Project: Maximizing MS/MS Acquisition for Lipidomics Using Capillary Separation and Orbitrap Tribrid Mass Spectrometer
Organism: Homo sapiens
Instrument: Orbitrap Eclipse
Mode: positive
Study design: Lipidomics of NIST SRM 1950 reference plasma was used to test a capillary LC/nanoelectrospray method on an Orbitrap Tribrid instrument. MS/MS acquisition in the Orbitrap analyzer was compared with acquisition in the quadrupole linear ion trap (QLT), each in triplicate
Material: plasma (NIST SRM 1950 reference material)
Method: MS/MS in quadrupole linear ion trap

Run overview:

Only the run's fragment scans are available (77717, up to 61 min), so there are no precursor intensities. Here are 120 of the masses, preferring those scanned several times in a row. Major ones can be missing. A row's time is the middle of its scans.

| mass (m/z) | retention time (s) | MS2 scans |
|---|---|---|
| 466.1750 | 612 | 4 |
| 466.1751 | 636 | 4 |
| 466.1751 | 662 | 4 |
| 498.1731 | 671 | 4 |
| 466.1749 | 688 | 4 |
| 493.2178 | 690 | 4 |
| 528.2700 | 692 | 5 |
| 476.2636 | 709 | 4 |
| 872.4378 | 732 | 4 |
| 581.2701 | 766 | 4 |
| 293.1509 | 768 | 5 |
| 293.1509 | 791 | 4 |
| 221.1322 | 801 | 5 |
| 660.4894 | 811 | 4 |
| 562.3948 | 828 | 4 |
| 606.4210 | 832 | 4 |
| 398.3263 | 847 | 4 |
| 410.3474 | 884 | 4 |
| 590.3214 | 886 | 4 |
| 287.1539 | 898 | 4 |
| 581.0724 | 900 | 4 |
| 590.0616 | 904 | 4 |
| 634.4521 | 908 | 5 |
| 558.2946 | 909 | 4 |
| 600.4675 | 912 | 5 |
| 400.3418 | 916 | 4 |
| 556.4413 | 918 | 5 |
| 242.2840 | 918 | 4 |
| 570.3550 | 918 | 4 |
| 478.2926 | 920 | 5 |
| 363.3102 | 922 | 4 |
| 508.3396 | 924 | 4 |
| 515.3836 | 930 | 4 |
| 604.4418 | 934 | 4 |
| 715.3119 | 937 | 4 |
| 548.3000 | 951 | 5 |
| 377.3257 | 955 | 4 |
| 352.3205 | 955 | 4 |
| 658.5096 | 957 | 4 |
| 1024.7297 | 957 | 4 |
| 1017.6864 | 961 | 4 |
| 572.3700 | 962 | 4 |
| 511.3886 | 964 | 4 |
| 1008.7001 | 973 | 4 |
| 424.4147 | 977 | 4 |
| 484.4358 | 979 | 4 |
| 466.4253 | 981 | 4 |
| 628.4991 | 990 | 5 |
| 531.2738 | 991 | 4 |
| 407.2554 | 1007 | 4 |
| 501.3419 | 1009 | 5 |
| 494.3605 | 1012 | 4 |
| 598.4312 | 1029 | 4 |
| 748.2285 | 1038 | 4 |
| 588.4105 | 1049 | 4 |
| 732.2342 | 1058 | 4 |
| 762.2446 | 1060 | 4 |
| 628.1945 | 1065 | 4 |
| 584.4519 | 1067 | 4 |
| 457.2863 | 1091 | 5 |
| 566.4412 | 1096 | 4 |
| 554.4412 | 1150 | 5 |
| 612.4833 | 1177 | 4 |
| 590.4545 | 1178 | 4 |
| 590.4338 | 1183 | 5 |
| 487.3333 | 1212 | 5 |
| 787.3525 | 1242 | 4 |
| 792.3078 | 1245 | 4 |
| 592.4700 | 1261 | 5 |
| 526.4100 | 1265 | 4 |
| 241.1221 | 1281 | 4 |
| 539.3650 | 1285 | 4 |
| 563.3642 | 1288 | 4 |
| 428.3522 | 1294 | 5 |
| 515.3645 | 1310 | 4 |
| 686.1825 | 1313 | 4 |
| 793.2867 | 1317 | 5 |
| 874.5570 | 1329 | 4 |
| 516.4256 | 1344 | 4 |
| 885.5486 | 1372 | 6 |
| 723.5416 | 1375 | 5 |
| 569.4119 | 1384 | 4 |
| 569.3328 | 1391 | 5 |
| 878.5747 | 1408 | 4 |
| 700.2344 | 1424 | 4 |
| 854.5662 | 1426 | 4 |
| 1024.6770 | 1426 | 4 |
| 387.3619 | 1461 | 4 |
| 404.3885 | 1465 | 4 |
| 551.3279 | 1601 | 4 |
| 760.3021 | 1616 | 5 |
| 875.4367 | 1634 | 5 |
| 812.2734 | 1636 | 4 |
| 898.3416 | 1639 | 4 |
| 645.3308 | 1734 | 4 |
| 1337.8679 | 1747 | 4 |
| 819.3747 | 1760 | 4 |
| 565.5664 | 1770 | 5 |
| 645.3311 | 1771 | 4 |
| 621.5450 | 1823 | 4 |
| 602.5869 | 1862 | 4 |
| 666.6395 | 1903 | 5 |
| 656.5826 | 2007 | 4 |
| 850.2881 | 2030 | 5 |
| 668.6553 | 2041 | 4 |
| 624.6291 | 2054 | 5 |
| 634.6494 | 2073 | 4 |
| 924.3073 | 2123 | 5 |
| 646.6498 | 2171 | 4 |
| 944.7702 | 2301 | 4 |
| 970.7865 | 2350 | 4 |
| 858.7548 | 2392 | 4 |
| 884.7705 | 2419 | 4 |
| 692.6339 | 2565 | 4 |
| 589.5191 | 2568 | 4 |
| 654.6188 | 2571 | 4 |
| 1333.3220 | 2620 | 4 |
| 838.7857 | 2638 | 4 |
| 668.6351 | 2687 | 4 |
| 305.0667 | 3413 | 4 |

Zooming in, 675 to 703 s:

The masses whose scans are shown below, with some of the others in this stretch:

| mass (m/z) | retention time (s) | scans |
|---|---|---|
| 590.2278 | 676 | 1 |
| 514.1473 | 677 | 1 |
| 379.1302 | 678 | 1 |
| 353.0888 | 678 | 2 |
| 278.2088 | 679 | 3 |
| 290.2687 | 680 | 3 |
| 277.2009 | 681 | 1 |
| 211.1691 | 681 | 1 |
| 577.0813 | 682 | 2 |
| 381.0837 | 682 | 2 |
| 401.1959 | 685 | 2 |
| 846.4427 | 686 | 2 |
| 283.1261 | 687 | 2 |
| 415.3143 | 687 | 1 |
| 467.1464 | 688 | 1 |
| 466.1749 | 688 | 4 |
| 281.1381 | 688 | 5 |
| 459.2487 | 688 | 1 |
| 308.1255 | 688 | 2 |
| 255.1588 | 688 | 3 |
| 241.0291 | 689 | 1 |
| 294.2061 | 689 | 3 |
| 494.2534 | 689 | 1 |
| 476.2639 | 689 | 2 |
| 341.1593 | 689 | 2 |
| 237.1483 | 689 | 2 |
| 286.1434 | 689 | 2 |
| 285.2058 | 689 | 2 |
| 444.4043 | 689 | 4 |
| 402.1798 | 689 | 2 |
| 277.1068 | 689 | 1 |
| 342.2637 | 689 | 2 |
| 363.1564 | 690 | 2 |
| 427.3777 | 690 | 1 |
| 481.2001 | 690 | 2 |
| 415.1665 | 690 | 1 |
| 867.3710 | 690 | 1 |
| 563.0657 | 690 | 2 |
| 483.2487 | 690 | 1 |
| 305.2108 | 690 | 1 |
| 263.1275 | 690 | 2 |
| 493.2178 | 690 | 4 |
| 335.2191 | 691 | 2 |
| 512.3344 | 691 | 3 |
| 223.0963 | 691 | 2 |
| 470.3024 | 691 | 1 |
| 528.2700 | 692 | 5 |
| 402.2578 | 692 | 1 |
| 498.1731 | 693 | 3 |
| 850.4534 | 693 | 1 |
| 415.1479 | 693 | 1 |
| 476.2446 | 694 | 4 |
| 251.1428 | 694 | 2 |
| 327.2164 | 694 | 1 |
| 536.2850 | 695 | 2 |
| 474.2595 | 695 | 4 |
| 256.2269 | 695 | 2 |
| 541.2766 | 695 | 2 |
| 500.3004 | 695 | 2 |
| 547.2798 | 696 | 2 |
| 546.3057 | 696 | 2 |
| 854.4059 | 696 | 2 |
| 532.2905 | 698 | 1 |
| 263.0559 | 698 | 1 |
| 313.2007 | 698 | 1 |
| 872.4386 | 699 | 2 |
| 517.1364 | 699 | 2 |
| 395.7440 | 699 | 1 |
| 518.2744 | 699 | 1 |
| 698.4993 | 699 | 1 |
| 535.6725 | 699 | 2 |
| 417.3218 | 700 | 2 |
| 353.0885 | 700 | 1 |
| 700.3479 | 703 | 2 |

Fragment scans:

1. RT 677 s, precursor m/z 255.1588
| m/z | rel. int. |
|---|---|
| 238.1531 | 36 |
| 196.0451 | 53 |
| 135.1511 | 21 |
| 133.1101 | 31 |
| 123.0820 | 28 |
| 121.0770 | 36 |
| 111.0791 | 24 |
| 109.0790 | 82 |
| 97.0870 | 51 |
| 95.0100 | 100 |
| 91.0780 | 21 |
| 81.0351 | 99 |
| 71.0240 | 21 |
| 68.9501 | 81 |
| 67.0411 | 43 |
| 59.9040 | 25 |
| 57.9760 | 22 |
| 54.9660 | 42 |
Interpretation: Best ion formula, uncertain: C14H23O4+. This ion alone may not settle the call. Much of the strong signal is not assigned to this ion.

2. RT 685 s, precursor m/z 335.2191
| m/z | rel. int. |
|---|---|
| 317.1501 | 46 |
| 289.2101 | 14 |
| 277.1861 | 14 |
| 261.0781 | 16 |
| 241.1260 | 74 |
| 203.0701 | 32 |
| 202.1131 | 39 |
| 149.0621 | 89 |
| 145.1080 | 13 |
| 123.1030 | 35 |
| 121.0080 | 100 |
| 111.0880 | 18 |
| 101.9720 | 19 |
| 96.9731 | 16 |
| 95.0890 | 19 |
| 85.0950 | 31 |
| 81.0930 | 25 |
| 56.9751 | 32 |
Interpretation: Best ion formula, uncertain: C18H32NaO4+. This ion alone may not settle the call.

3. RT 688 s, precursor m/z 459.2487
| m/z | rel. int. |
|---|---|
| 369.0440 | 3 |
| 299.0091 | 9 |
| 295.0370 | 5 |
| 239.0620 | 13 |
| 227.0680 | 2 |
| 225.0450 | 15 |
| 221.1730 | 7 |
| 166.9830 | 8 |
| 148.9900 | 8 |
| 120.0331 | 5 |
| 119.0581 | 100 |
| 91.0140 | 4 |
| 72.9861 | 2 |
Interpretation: Likely aluminium adduct ion: AlC18H39N3O7Na+. This scan alone may not settle the call.

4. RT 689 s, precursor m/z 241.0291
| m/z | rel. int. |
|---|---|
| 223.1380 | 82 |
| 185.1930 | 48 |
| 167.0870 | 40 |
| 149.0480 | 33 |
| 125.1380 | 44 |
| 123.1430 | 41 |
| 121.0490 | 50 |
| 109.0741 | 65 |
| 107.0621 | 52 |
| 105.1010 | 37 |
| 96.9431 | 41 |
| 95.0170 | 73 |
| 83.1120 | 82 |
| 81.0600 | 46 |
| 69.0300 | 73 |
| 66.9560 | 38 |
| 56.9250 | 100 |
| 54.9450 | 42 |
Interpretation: No confident match or formula.

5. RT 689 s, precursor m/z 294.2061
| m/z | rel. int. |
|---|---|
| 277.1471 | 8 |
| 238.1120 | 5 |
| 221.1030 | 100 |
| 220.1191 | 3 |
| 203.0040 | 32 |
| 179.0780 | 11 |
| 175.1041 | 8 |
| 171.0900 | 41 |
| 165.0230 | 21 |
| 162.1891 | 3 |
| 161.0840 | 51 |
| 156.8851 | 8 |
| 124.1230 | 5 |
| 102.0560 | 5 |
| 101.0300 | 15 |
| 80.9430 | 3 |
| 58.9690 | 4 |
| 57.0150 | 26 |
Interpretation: Best ion formula, uncertain: C17H28NO3+.

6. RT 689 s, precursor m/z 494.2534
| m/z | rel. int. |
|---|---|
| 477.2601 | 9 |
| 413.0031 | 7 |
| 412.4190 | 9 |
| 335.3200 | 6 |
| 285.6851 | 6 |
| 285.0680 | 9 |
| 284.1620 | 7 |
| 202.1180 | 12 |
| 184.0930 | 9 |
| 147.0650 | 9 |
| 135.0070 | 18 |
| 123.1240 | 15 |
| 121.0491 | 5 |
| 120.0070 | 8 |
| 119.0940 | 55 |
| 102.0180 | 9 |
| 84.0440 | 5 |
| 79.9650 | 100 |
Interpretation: No confident match or formula.

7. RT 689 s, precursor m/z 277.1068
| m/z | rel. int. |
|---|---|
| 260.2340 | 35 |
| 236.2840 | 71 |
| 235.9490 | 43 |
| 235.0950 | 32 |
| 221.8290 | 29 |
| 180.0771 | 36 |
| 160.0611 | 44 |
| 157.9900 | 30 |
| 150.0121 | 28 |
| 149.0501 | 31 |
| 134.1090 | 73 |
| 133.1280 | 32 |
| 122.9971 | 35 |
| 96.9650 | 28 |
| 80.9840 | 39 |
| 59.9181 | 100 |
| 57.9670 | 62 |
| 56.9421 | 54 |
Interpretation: Best ion formula, uncertain: C15H17O5+. This scan alone may not settle the call. Much of the strong signal is not assigned to this ion.

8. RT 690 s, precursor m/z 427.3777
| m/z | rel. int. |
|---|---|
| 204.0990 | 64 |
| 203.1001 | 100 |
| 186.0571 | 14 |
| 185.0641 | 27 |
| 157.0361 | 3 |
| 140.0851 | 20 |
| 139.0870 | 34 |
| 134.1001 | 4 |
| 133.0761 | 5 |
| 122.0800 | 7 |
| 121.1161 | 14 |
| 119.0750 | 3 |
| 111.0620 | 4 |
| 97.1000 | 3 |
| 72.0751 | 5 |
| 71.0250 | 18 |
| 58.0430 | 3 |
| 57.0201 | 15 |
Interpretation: Ion formula C26H51O4+; adduct and structure open. This scan alone may not settle the call. Much of the strong signal is not assigned to this ion.

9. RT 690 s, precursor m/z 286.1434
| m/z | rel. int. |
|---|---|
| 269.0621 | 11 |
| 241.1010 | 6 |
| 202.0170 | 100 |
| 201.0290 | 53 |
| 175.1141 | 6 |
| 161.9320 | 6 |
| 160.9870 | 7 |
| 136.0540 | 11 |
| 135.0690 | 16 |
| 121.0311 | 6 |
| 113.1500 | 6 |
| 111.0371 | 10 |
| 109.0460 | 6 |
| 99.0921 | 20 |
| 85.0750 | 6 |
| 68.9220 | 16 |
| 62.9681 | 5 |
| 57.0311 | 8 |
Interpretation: Best ion formula, uncertain: C17H20NO3+. This scan alone may not settle the call. Much of the strong signal is not assigned to this ion.

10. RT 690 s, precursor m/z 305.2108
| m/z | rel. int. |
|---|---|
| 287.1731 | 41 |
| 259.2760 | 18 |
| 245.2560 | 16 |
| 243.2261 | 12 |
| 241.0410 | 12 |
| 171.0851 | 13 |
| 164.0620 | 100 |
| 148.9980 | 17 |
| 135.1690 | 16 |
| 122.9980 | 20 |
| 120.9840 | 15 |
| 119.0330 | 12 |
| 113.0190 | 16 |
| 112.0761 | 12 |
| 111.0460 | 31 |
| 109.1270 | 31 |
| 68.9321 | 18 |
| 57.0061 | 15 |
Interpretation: Best ion formula, uncertain: C19H29O3+. This scan alone may not settle the call. Much of the strong signal is not assigned to this ion.

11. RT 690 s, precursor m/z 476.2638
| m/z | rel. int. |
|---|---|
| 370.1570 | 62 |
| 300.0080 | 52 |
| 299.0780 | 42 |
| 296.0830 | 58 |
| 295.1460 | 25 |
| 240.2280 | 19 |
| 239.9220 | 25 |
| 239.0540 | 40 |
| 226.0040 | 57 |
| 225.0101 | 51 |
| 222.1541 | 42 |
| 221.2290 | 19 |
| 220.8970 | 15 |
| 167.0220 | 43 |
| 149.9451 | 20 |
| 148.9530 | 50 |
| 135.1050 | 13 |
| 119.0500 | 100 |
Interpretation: Reads as siloxane background ion. This scan alone may not settle the call.

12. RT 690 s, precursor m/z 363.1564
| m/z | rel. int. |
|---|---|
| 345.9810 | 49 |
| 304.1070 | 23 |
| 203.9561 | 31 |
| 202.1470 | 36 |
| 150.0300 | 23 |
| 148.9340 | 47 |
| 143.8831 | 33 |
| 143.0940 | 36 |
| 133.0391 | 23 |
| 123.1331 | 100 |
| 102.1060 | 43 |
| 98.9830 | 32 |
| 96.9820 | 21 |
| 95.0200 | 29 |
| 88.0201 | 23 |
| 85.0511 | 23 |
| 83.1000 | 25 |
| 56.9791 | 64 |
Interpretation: Best ion formula, uncertain: C21H24NaO4+. This scan alone may not settle the call. Much of the strong signal is not assigned to this ion.

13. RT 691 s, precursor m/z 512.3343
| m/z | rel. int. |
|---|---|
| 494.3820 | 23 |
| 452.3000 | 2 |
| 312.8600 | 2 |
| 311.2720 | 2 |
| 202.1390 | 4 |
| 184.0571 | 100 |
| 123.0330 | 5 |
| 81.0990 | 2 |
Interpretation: Ion formula C24H51NO8P+; adduct and structure open. This scan alone may not settle the call.

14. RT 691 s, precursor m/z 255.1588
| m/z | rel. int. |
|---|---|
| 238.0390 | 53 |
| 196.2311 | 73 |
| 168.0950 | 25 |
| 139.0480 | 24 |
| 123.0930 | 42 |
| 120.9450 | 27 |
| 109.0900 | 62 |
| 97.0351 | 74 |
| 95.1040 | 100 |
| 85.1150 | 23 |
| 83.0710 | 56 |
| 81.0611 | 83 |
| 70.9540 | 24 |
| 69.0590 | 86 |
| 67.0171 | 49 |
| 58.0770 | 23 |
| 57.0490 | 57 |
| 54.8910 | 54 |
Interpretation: Best ion formula, uncertain: C14H23O4+. This scan alone may not settle the call. Much of the strong signal is not assigned to this ion.

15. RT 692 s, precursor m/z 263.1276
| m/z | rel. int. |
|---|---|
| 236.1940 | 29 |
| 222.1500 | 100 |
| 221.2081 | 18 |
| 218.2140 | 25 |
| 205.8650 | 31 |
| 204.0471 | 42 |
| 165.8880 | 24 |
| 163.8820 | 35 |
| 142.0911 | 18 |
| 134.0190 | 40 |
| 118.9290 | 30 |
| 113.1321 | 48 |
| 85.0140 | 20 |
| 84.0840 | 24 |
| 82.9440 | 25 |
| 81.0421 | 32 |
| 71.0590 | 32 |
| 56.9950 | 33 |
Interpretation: Unassigned.

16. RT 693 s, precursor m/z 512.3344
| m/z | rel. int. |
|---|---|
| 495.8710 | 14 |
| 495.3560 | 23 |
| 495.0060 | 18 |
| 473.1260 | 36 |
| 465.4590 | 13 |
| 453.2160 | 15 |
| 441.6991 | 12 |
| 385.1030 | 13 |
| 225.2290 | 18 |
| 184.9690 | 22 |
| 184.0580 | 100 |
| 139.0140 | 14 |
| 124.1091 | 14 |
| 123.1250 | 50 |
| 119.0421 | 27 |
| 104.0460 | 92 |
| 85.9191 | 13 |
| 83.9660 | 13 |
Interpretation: Best ion formula, uncertain: C24H51NO8P+. This scan alone may not settle the call. Much of the strong signal is not assigned to this ion.

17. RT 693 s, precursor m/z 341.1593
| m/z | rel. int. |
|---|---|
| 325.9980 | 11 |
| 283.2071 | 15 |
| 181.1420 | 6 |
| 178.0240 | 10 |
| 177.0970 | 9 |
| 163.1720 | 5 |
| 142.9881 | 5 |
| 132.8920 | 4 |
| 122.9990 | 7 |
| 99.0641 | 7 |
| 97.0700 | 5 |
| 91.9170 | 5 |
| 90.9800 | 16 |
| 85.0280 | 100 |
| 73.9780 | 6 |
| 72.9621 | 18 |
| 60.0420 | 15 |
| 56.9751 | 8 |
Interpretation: Best ion formula, uncertain: C17H25O7+.
Peaks:
  85.0280 C4H5O2+

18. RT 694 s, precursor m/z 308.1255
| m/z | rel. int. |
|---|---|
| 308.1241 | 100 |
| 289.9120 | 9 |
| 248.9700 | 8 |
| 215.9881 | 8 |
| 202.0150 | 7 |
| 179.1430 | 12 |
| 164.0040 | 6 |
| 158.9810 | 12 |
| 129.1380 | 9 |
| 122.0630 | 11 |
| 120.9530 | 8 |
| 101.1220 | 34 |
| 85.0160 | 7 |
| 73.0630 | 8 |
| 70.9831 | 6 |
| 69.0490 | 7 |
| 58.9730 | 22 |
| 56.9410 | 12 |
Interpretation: Best ion formula, uncertain: C17H19NNaO3+. This ion alone may not settle the call.

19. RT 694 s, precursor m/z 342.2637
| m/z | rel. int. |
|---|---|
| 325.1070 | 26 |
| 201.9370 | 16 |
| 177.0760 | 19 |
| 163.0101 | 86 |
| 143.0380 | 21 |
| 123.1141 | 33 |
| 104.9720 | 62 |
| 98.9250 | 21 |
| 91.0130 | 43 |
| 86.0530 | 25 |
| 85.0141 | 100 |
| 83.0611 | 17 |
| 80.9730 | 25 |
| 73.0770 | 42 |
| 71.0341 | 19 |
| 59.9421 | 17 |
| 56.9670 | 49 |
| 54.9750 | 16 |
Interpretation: Ion formula C19H36NO4+; adduct and structure open. This scan alone may not settle the call. Much of the strong signal is not assigned to this ion.

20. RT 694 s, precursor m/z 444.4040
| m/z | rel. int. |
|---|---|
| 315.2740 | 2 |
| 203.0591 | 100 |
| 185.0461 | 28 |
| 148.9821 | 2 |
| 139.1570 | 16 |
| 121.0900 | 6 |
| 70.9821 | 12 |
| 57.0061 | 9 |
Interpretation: Best ion formula, uncertain: C26H54NO4+. This scan alone may not settle the call.

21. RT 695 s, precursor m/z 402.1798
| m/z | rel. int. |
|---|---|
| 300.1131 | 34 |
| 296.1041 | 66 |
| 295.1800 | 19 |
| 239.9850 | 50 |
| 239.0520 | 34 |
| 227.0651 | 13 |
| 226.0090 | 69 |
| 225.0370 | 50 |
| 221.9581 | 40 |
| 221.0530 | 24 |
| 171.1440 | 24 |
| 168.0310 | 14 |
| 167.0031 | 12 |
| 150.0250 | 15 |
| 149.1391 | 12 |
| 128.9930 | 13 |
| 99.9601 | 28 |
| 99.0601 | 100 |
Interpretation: Unknown.

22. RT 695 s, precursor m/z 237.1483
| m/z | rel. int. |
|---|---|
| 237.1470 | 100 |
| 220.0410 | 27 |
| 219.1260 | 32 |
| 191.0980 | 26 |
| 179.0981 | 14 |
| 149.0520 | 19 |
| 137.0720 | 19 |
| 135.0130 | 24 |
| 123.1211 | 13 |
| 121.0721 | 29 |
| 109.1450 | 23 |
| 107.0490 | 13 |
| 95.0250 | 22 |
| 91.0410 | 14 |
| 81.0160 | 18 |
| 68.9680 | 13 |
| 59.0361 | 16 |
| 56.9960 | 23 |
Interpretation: Best ion formula, uncertain: C14H21O3+. This ion alone may not settle the call. Much of the strong signal is not assigned to this ion.

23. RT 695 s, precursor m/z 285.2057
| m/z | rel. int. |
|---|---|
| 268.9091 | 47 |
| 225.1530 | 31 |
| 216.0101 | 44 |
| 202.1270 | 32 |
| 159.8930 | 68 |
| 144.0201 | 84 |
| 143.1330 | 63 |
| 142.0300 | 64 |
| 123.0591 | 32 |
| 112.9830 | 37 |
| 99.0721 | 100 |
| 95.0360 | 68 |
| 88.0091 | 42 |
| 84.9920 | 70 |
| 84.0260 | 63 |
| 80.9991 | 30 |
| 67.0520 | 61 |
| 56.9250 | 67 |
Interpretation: Best ion formula, uncertain: C16H29O4+. Much of the strong signal is not assigned to this ion.

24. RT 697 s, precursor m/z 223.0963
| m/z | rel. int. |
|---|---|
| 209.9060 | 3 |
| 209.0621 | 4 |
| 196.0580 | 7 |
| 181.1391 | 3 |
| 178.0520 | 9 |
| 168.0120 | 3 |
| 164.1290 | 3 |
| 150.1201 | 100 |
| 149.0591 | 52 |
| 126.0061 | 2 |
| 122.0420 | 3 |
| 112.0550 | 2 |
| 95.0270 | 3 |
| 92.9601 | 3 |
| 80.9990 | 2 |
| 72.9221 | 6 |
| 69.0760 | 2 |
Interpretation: Best ion formula, uncertain: C12H15O4+. Much of the strong signal is not assigned to this ion.

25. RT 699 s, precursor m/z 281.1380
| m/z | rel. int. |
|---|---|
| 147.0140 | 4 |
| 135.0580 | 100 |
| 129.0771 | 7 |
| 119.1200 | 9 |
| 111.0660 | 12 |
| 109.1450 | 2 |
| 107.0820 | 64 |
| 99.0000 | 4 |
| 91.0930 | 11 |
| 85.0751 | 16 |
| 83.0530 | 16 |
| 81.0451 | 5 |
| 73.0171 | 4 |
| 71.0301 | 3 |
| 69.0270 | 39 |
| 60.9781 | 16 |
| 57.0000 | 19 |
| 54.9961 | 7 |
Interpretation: Ion formula C15H21O5+; adduct and structure open. This scan alone may not settle the call. Much of the strong signal is not assigned to this ion.

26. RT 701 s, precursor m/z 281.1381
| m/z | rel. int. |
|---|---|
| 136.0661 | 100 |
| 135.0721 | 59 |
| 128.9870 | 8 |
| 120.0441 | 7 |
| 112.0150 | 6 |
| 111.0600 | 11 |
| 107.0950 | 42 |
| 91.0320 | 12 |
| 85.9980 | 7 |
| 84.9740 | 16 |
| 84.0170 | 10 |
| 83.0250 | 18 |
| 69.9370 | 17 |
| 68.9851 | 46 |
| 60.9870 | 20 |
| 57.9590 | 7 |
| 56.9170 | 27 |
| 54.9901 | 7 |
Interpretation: Ion formula C15H21O5+; adduct and structure open. This scan alone may not settle the call. Much of the strong signal is not assigned to this ion.

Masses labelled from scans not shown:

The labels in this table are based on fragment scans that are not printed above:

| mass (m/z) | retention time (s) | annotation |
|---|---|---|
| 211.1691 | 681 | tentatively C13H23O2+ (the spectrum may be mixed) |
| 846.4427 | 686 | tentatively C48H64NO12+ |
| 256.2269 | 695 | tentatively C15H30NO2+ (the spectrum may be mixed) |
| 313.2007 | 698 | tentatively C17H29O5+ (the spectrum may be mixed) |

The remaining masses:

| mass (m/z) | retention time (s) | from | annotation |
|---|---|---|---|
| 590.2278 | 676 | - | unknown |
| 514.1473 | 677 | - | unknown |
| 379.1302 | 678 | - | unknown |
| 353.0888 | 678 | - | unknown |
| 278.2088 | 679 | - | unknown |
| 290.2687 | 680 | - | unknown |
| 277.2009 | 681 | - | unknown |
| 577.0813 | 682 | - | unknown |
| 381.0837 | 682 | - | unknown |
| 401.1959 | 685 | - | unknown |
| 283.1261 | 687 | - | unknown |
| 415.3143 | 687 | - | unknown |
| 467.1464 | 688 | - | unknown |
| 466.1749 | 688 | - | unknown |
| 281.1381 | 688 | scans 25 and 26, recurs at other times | probably C15H21O5+ (the spectrum may be mixed) (perhaps background, or a peak's tail) |
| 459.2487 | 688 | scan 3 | probably an aluminium adduct ion |
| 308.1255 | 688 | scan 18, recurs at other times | tentatively C17H19NNaO3+ (perhaps background, or a peak's tail) |
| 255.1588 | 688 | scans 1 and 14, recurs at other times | tentatively C14H23O4+ (the spectrum may be mixed) (perhaps background, or a peak's tail) |
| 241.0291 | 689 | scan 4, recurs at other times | unknown (perhaps background, or a peak's tail) |
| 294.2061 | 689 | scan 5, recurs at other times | tentatively C17H28NO3+ (perhaps background, or a peak's tail) |
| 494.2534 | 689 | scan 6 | unknown |
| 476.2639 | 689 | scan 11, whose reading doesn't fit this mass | unknown |
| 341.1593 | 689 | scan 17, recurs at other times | tentatively C17H25O7+ (perhaps background, or a peak's tail) |
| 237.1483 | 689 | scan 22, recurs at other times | tentatively C14H21O3+ (the spectrum may be mixed) (perhaps background, or a peak's tail) |
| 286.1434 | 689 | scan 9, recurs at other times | tentatively C17H20NO3+ (the spectrum may be mixed) (perhaps background, or a peak's tail) |
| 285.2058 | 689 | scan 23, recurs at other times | tentatively C16H29O4+ (the spectrum may be mixed) (perhaps background, or a peak's tail) |
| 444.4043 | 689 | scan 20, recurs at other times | tentatively C26H54NO4+ (perhaps background, or a peak's tail) |
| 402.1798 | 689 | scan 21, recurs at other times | unknown (perhaps background, or a peak's tail) |
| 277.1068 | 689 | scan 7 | tentatively C15H17O5+ (the spectrum may be mixed) |
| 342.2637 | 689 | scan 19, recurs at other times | probably C19H36NO4+ (the spectrum may be mixed) (perhaps background, or a peak's tail) |
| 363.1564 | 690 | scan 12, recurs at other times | tentatively C21H24NaO4+ (the spectrum may be mixed) (perhaps background, or a peak's tail) |
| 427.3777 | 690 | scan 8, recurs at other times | probably C26H51O4+ (the spectrum may be mixed) (perhaps background, or a peak's tail) |
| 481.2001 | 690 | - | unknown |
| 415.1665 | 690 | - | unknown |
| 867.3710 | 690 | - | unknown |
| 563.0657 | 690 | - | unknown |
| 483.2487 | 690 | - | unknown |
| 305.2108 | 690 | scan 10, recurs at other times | tentatively C19H29O3+ (the spectrum may be mixed) (perhaps background, or a peak's tail) |
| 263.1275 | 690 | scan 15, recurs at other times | unknown (perhaps background, or a peak's tail) |
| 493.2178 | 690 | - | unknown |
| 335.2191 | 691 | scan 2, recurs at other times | tentatively C18H32NaO4+ (perhaps background, or a peak's tail) |
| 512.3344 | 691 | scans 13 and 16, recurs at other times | probably C24H51NO8P+ (perhaps background, or a peak's tail) |
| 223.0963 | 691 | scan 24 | tentatively C12H15O4+ (the spectrum may be mixed) |
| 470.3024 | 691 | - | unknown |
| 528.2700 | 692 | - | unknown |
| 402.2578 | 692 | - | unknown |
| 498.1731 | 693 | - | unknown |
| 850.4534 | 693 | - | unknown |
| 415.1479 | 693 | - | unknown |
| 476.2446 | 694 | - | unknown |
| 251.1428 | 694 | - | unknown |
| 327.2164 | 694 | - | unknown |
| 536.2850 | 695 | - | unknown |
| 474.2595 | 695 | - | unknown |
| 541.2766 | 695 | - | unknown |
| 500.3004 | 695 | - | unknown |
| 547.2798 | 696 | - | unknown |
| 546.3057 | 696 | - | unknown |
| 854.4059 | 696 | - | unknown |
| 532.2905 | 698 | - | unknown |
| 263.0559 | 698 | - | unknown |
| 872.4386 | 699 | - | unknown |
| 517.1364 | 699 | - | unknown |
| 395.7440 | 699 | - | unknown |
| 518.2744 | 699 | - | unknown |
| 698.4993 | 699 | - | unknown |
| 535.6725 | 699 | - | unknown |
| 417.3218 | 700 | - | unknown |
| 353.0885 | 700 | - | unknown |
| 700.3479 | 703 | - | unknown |